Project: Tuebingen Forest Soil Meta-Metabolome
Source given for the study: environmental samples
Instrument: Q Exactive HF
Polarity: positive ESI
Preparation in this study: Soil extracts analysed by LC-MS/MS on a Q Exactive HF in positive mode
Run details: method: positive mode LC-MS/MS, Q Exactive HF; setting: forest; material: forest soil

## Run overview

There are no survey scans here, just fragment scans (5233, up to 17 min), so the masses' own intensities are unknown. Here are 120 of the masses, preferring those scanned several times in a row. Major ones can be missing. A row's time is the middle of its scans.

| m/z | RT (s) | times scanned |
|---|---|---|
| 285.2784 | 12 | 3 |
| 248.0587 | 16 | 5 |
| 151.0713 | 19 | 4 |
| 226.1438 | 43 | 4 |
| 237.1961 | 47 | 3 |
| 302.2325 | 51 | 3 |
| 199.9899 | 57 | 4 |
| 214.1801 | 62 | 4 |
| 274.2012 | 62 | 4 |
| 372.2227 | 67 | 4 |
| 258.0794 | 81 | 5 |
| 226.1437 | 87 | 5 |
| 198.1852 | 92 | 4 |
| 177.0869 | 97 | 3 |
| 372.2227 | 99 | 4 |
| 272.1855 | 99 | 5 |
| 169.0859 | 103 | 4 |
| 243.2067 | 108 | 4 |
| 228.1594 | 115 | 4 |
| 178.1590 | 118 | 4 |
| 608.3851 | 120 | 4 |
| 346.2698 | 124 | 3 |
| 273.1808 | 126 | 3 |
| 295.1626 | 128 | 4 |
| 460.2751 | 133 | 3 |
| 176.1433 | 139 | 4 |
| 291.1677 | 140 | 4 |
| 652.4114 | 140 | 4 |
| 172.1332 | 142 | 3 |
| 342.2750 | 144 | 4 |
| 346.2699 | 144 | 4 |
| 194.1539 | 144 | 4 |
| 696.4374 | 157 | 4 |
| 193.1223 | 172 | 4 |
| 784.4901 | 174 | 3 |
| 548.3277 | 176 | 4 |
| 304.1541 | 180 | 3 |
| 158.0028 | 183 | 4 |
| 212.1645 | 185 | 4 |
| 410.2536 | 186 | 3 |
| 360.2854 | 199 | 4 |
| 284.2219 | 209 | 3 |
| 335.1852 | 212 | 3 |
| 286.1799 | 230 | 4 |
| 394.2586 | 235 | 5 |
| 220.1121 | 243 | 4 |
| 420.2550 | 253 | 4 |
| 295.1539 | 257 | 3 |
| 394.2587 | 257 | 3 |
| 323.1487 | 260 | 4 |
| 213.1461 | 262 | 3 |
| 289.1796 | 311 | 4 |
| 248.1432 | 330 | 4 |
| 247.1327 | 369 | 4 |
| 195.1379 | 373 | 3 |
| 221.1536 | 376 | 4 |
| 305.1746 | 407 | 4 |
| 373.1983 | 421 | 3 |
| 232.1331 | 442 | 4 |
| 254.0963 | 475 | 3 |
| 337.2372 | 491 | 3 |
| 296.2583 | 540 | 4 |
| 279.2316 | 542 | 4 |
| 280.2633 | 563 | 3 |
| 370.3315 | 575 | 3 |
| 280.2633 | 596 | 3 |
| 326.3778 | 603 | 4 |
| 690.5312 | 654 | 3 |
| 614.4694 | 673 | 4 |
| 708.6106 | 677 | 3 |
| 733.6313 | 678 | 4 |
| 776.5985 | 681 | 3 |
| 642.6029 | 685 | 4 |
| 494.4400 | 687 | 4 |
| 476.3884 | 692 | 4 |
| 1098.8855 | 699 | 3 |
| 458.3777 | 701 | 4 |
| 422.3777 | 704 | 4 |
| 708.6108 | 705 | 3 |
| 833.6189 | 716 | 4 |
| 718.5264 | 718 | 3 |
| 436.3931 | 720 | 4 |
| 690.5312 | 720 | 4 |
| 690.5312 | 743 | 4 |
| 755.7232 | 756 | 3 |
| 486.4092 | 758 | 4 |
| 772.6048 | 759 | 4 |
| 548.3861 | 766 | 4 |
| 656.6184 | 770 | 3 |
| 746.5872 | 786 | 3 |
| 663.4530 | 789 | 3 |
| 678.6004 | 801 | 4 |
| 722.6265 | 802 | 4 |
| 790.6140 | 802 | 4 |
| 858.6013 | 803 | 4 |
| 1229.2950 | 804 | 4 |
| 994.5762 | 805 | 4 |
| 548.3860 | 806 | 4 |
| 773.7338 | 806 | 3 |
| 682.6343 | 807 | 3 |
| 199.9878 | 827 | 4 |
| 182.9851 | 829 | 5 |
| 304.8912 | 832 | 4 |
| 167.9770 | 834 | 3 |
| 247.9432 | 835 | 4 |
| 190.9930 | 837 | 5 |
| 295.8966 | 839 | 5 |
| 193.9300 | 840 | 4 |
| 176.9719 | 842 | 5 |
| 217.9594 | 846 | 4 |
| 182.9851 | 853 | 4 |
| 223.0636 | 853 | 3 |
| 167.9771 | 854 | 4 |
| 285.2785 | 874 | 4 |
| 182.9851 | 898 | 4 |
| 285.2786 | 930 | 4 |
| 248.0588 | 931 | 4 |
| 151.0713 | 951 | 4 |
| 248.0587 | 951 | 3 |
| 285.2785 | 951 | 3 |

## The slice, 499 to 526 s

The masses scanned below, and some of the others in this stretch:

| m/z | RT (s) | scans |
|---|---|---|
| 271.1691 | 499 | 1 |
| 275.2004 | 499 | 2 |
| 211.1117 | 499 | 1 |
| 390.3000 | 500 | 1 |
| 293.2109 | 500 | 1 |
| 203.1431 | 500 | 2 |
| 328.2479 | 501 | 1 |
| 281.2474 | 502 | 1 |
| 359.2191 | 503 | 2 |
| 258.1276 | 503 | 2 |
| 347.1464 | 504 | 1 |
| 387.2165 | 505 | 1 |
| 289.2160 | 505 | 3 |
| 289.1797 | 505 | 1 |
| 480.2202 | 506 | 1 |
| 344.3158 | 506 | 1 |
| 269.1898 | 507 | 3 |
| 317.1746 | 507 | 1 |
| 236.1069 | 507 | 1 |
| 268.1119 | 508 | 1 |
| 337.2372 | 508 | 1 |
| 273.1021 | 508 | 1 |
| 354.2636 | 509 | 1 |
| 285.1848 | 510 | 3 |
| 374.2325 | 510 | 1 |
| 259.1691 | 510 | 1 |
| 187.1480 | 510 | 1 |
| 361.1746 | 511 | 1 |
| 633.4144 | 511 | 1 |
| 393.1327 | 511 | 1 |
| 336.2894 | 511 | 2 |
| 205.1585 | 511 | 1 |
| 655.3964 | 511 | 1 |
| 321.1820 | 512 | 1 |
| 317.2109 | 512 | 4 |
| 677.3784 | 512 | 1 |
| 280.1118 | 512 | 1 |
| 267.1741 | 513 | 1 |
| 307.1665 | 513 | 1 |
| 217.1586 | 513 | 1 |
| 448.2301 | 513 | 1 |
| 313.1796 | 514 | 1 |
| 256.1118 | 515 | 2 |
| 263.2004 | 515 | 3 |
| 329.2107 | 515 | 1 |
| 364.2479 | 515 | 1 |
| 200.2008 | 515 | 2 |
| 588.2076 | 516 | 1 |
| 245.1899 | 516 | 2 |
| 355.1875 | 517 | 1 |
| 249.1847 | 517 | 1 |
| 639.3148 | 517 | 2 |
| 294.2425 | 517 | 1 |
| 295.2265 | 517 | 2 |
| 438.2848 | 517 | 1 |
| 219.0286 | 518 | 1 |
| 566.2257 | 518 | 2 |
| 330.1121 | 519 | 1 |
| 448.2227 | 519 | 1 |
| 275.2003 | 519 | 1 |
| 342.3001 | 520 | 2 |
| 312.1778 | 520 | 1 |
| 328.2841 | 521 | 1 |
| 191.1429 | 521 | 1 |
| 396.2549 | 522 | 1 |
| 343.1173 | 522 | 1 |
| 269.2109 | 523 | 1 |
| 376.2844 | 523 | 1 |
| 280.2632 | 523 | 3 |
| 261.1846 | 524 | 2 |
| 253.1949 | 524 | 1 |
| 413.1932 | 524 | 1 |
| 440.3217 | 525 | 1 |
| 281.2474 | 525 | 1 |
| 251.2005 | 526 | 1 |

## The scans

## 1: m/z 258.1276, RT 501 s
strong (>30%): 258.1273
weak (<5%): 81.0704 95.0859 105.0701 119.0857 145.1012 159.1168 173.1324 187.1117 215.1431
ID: By mass alone: 119.0857 C9H11+, 105.0701 C8H9+, 95.0859 C7H11+, 81.0704 C6H9+.

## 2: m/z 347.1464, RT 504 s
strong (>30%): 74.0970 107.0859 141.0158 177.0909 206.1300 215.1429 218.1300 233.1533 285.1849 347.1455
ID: Tentative composition C17H24NaO6+. Confidence 0.74.
Peak assignments: 347.1455 precursor | 233.1533 C15H21O2+ | 218.1300 C14H18O2+• | 215.1429 C15H19O+ | 206.1300 C13H18O2+• | 177.0909 C11H13O2+ | 141.0158 C4H6NaO4+ | 107.0859 C8H11+

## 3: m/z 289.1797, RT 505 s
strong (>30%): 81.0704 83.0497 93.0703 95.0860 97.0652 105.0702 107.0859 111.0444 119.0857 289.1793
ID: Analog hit: FA 18:4;O | [M+H-H2O]+ | delta +13.9793 | +O -H2. That gives C18H25O3+. Likely change: CH2 oxidized to a carbonyl. The formula is firmer than the structure.
Peak assignments: 289.1793 precursor | 119.0857 C9H11+ | 111.0444 C6H7O2+ | 107.0859 C8H11+ | 105.0702 C8H9+ | 97.0652 C6H9O+ | 95.0860 C7H11+ | 93.0703 C7H9+ | 83.0497 C5H7O+ | 81.0704 C6H9+

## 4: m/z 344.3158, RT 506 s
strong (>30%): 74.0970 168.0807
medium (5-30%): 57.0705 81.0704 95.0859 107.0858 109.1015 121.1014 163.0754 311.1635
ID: Ion formula C20H42NO3+; adduct and structure open. Confidence 0.93.
Peak assignments: 109.1015 C8H13+ | 107.0858 C8H11+ | 95.0859 C7H11+ | 81.0704 C6H9+ | 57.0705 C4H9+

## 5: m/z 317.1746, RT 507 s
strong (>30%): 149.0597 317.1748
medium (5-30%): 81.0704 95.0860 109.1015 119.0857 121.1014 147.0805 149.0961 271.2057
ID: C19H25O4+; most likely C19H24O4 as [M+H]+. No structure assigned. Confidence 0.96.
Peak assignments: 317.1748 precursor | 149.0961 C10H13O+ | 149.0597 C9H9O2+ | 147.0805 C10H11O+ | 119.0857 C9H11+ | 109.1015 C8H13+ | 95.0860 C7H11+ | 81.0704 C6H9+

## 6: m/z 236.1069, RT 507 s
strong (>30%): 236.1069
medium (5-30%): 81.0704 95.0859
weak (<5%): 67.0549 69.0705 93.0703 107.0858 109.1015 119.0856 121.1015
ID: Tentative composition C16H14NO+.

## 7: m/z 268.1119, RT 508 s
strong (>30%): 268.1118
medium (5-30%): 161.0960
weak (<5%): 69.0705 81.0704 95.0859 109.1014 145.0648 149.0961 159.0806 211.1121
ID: By mass alone: 161.0960 C11H13O+, 149.0961 C10H13O+, 109.1014 C8H13+, 95.0859 C7H11+, 81.0704 C6H9+.

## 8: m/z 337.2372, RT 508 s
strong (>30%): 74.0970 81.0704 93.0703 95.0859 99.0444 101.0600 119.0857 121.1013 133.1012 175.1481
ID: C20H33O4+; most likely C20H32O4 as [M+H]+. No structure assigned. Confidence 0.95.
Peak assignments: 175.1481 C13H19+ | 119.0857 C9H11+ | 101.0600 C5H9O2+ | 99.0444 C5H7O2+ | 95.0859 C7H11+ | 93.0703 C7H9+ | 81.0704 C6H9+

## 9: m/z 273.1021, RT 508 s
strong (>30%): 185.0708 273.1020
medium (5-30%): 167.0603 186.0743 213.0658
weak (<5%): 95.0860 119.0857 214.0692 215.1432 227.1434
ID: [M+H]+ of C18H12N2O; best candidate, uncertain: phenyl(9H-pyrido[3,4-b]indol-1-yl)methanone, O=C(c1ccccc1)c1nccc2c1[nH]c1ccccc12. Confidence 0.67.
Peak assignments: 273.1020 precursor | 185.0708 C11H9N2O+ (C7H4 lost) | 167.0603 C11H7N2+
Ranked candidates for C18H12N2O [M+H]+: phenyl(9H-pyrido[3,4-b]indol-1-yl)methanone, O=C(c1ccccc1)c1nccc2c1[nH]c1ccccc12, p=0.67 | none of these, p=0.33

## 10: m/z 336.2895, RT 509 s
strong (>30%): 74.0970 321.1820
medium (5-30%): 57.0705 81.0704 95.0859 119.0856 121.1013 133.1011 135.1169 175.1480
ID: Ion formula C21H38NO2+; adduct and structure open. Confidence 1.00.
Peak assignments: 175.1480 C13H19+ | 135.1169 C10H15+ | 119.0856 C9H11+ | 95.0859 C7H11+ | 81.0704 C6H9+ | 57.0705 C4H9+

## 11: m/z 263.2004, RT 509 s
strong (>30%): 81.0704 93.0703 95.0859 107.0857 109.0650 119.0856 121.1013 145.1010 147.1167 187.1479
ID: C17H27O2+; most likely C17H26O2 as [M+H]+. No structure assigned. Confidence 0.72.
Peak assignments: 187.1479 C14H19+ (C3H8O2 lost) | 119.0856 C9H11+ | 109.0650 C7H9O+ | 107.0857 C8H11+ | 95.0859 C7H11+ | 93.0703 C7H9+ | 81.0704 C6H9+

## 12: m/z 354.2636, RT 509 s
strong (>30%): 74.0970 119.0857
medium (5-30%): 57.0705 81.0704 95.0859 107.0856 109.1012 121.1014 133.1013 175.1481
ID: Elutes with scan 8, and the two masses fit one molecule, C20H32O4, as [M+H]+ there and [M+NH4]+ here. The ion is then C20H36NO4+.
Peak assignments: 175.1481 C13H19+ | 119.0857 C9H11+ | 109.1012 C8H13+ | 107.0856 C8H11+ | 95.0859 C7H11+ | 81.0704 C6H9+ | 57.0705 C4H9+

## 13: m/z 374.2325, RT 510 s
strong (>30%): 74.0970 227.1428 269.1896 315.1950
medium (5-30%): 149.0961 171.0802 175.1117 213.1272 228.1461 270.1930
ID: Ion formula C22H32NO4+; adduct and structure open. Confidence 0.99.
Peak assignments: 315.1950 C20H27O3+ (C2H5NO lost) | 269.1896 C19H25O+ | 227.1428 C16H19O+ | 213.1272 C15H17O+ | 175.1117 C12H15O+ | 171.0802 C12H11O+ | 149.0961 C10H13O+

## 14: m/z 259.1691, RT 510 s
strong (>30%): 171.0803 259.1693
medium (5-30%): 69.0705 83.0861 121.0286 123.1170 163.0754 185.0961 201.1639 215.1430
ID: Ion formula C17H23O2+; adduct and structure open. Confidence 1.00.
Peak assignments: 259.1693 precursor | 215.1430 C15H19O+ (C2H4O lost) | 201.1639 C15H21+ (C2H2O2 lost) | 185.0961 C13H13O+ (C4H10O lost) | 171.0803 C12H11O+ (C5H12O lost) | 163.0754 C10H11O2+ (C7H12 lost) | 123.1170 C9H15+ | 121.0286 C7H5O2+ | 83.0861 C6H11+ | 69.0705 C5H9+

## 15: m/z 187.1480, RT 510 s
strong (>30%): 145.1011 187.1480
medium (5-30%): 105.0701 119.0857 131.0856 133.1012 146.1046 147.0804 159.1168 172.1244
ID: Ion formula C14H19+; adduct and structure open. Confidence 1.00.
Peak assignments: 187.1480 precursor | 119.0857 C9H11+ (C5H8 lost) | 105.0701 C8H9+ (C6H10 lost)

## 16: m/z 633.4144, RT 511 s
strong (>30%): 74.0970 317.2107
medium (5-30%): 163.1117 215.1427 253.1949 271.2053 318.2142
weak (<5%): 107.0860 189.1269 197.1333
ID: Ion formula C40H57O6+; adduct and structure open. Confidence 0.98.
Peak assignments: 317.2107 C20H29O3+ | 271.2053 C19H27O+ | 253.1949 C19H25+ | 215.1427 C15H19O+ | 197.1333 C15H17+ | 189.1269 C13H17O+ | 163.1117 C11H15O+ | 107.0860 C8H11+

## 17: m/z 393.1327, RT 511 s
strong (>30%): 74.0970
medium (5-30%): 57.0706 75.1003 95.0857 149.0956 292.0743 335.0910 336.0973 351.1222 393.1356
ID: By mass alone: 95.0857 C7H11+, 74.0970 C4H12N+. Candidate ion formulas, none certain: C15H25N2O8S+, score 0.15.

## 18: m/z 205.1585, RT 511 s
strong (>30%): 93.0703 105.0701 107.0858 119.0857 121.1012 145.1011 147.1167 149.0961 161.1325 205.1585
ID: Ion formula C14H21O+; adduct and structure open. Confidence 1.00.
Peak assignments: 205.1585 precursor | 161.1325 C12H17+ (C2H4O lost) | 149.0961 C10H13O+ (C4H8 lost) | 119.0857 C9H11+ (C5H10O lost) | 107.0858 C8H11+ (C6H10O lost) | 105.0701 C8H9+ | 93.0703 C7H9+

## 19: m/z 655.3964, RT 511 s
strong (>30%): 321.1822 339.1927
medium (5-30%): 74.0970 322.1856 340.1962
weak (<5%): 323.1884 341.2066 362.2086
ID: Tentative composition C40H56NaO6+. Confidence 0.75.
Peak assignments: 339.1927 C20H28NaO3+ | 321.1822 C20H26NaO2+

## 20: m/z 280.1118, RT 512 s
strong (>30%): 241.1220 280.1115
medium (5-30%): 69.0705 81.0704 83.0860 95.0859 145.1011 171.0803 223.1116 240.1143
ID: By mass alone: 171.0803 C12H11O+, 95.0859 C7H11+, 83.0860 C6H11+, 81.0704 C6H9+, 69.0705 C5H9+.

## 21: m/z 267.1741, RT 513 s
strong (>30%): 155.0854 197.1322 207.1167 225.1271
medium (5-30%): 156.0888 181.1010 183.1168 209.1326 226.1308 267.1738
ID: Ion formula C19H23O+; adduct and structure open. Possibly formed in the source. Confidence 1.00.
Peak assignments: 267.1738 precursor | 225.1271 C16H17O+ (C3H6 lost) | 209.1326 C16H17+ (C3H6O lost) | 207.1167 C16H15+ (C3H8O lost) | 197.1322 C15H17+ (C4H6O lost) | 183.1168 C14H15+ (C5H8O lost) | 181.1010 C14H13+ (C5H10O lost) | 155.0854 C12H11+

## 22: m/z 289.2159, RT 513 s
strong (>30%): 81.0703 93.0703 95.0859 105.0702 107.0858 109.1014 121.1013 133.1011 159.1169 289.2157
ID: Ion formula C19H29O2+; adduct and structure open. Confidence 1.00.
Peak assignments: 289.2157 precursor | 109.1014 C8H13+ | 107.0858 C8H11+ | 105.0702 C8H9+ | 95.0859 C7H11+ | 93.0703 C7H9+ | 81.0703 C6H9+

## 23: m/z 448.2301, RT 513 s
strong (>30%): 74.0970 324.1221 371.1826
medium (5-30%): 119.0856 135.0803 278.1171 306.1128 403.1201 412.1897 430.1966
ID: By mass alone: 135.0803 C9H11O+, 119.0856 C9H11+, 74.0970 C4H12N+.

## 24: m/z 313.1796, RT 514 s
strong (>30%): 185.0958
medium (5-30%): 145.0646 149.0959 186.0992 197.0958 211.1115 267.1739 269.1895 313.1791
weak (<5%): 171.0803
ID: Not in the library, but it fragments like 1,4a-dimethyl-9-oxo-7-propan-2-yl-3,4,10,10a-tetrahydro-2H-phenanthrene-1-carboxylic acid (CC(C)c1ccc2c(c1)C(=O)CC1C(C)(C(=O)O)CCCC21C) offset by -2.0157 = -H2. Formula C20H24O3, [M+H]+. Suggests two fewer hydrogens (one more ring or double bond). The link is tentative.
Peak assignments: 313.1791 precursor | 269.1895 C19H25O+ (CO2 lost) | 267.1739 C19H23O+ (CH2O2 lost) | 211.1115 C15H15O+ | 197.0958 C14H13O+ | 185.0958 C13H13O+ | 171.0803 C12H11O+ | 145.0646 C10H9O+

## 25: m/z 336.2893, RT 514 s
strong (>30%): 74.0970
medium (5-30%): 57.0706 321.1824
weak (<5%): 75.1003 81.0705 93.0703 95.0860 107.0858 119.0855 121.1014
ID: Ion formula C21H38NO2+; adduct and structure open. Confidence 1.00.
Peak assignments: 57.0706 C4H9+

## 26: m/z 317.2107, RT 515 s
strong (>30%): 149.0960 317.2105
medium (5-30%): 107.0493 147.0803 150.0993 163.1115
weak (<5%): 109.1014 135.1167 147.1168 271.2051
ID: Ion formula C20H29O3+; adduct and structure open. Confidence 1.00.
Peak assignments: 317.2105 precursor | 163.1115 C11H15O+ | 149.0960 C10H13O+ | 147.0803 C10H11O+ | 135.1167 C10H15+ | 109.1014 C8H13+ | 107.0493 C7H7O+

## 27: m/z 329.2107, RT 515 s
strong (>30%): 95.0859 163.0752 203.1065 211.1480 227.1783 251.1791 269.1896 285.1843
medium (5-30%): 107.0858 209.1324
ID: C21H29O3+; most likely C21H28O3 as [M+H]+. No structure assigned. Confidence 0.72.
Peak assignments: 269.1896 C19H25O+ (C2H4O2 lost) | 251.1791 C19H23+ (C2H6O3 lost) | 211.1480 C16H19+ | 209.1324 C16H17+ | 203.1065 C13H15O2+ | 163.0752 C10H11O2+ | 107.0858 C8H11+ | 95.0859 C7H11+
Ranked candidates for C21H28O3 [M+H]+: methyl 7-oxodehydroabietate, COC(=O)C1(C)CCCC2(C)c3ccc(C(C)C)cc3C(=O)CC12, p=0.07 | C=C1CC23CC1CCC2C1(C)CCCC(C)(C(=O)OC)C1=CC3=O, p=0.04 | COC(=O)C1(C)CCCC2(C)C3=CCC4CC3(C=C4C=O)CCC12, p=0.04 | none of these, p=0.85

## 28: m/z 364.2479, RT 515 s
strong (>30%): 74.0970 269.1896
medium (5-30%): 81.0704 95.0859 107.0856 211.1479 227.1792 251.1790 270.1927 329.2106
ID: Ion formula C21H34NO4+; adduct and structure open. Confidence 1.00.
Peak assignments: 329.2106 C21H29O3+ (H2O + NH3 lost) | 269.1896 C19H25O+ | 251.1790 C19H23+ | 227.1792 C17H23+ | 107.0856 C8H11+ | 95.0859 C7H11+ | 81.0704 C6H9+

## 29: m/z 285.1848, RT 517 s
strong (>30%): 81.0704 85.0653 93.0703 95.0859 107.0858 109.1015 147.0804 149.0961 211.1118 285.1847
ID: Ion formula C19H25O2+; adduct and structure open. Confidence 1.00.
Peak assignments: 285.1847 precursor | 211.1118 C15H15O+ (C4H10O lost) | 149.0961 C10H13O+ | 147.0804 C10H11O+ | 109.1015 C8H13+ | 107.0858 C8H11+ | 95.0859 C7H11+ | 93.0703 C7H9+ | 85.0653 C5H9O+ | 81.0704 C6H9+

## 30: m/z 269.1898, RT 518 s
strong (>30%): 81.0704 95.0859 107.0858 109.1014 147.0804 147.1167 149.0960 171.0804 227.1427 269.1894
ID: Ion formula C19H25O+; adduct and structure open. Confidence 1.00.
Peak assignments: 269.1894 precursor | 227.1427 C16H19O+ (C3H6 lost) | 171.0804 C12H11O+ (C7H14 lost) | 149.0960 C10H13O+ | 147.0804 C10H11O+ | 109.1014 C8H13+ | 107.0858 C8H11+ | 95.0859 C7H11+ | 81.0704 C6H9+

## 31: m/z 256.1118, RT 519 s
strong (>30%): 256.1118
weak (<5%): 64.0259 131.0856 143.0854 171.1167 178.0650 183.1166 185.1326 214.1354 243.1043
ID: Mass differences fit C6H6 to 178.0650.

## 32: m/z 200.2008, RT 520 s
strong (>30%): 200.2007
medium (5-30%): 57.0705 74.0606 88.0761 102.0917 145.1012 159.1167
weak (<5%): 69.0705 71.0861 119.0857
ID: C12H26NO+; most likely C12H25NO as [M+H]+. No structure assigned. This scan alone may not settle the call. Confidence 0.84.
Peak assignments: 200.2007 precursor | 102.0917 C5H12NO+ (C7H14 lost) | 88.0761 C4H10NO+ | 74.0606 C3H8NO+ | 71.0861 C5H11+ | 69.0705 C5H9+ | 57.0705 C4H9+
Ranked candidates for C12H25NO [M+H]+: Dodecanamide, CCCCCCCCCCCC(N)=O, p=0.41 | none of these, p=0.59

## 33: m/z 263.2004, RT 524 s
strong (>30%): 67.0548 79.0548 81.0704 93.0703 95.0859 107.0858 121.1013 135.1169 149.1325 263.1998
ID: Ion formula C17H27O2+; adduct and structure open. Confidence 1.00.
Peak assignments: 263.1998 precursor | 149.1325 C11H17+ | 135.1169 C10H15+ | 107.0858 C8H11+ | 95.0859 C7H11+ | 93.0703 C7H9+ | 81.0704 C6H9+ | 79.0548 C6H7+ | 67.0548 C5H7+

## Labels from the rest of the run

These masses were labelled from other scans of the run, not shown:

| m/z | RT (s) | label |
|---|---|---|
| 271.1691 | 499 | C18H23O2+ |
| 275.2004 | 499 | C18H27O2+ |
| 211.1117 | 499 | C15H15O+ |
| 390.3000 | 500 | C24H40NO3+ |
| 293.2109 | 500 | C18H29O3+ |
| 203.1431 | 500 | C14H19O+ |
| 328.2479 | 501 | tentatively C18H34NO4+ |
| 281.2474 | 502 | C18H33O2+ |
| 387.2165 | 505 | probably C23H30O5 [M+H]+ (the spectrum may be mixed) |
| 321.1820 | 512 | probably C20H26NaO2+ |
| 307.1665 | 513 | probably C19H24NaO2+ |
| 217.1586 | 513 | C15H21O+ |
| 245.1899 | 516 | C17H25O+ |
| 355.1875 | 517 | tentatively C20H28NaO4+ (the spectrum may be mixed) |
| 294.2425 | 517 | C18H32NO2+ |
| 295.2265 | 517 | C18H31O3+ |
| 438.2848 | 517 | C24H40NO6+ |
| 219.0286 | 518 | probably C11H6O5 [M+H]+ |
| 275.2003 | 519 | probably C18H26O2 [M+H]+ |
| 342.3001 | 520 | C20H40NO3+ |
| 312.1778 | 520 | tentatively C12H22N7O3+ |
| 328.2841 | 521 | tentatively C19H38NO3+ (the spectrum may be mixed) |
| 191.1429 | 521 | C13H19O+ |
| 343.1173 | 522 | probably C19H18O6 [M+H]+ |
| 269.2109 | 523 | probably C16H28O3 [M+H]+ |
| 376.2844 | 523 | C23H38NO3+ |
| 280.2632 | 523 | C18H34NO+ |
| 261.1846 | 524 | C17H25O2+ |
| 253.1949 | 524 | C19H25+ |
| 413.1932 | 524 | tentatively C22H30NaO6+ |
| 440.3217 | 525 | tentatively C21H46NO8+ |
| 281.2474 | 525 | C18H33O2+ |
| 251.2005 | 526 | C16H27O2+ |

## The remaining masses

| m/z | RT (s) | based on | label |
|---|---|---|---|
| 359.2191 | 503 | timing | probably [M+Na]+ of the molecule that gives 337.2372 (C20H32O4) |
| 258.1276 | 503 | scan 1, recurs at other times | unlabelled (perhaps background, or a peak's tail) |
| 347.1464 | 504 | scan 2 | tentatively C17H24NaO6+ |
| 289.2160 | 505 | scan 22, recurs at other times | C19H29O2+ (perhaps background, or a peak's tail) |
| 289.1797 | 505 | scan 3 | C18H25O3+ |
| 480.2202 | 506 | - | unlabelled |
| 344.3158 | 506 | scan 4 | C20H42NO3+ |
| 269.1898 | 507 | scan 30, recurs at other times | C19H25O+ (perhaps background, or a peak's tail) |
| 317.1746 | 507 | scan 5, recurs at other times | probably C19H24O4 [M+H]+ (perhaps background, or a peak's tail) |
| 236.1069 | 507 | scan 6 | tentatively C16H14NO+ |
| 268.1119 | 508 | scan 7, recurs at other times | unlabelled (perhaps background, or a peak's tail) |
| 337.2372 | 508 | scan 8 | probably C20H32O4 [M+H]+ |
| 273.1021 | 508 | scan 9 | tentatively phenyl(9H-pyrido[3,4-b]indol-1-yl)methanone, C18H12N2O [M+H]+ |
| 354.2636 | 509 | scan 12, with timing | probably [M+NH4]+ of the molecule that gives 337.2372 (C20H32O4) |
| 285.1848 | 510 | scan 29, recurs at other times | C19H25O2+ (perhaps background, or a peak's tail) |
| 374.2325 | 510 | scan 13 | C22H32NO4+ |
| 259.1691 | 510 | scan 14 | C17H23O2+ |
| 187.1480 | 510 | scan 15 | C14H19+ |
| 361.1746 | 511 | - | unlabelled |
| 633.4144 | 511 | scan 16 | C40H57O6+ |
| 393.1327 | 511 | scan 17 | unlabelled |
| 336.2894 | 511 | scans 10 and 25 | C21H38NO2+ |
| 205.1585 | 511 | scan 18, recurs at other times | C14H21O+ (perhaps background, or a peak's tail) |
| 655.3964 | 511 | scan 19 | tentatively C40H56NaO6+ |
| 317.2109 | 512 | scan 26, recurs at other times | C20H29O3+ (perhaps background, or a peak's tail) |
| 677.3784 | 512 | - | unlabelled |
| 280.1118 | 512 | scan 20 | unlabelled |
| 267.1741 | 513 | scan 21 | C19H23O+ |
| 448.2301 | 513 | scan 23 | unlabelled |
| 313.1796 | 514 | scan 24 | probably C20H24O3 [M+H]+ |
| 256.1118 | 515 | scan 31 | unlabelled |
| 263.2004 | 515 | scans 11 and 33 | probably C17H26O2 [M+H]+ |
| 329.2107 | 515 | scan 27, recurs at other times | probably C21H28O3 [M+H]+ (perhaps background, or a peak's tail) |
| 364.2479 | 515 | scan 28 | C21H34NO4+ |
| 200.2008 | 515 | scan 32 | probably C12H25NO [M+H]+ |
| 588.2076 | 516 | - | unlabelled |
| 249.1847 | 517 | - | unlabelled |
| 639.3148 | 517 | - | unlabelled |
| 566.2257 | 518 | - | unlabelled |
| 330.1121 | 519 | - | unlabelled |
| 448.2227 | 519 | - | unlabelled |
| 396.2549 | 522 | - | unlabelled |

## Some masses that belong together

- At 508 s, 3 masses probably come from one molecule, C20H32O4: 337.2372 [M+H]+, 359.2191 [M+Na]+ and 354.2636 [M+NH4]+.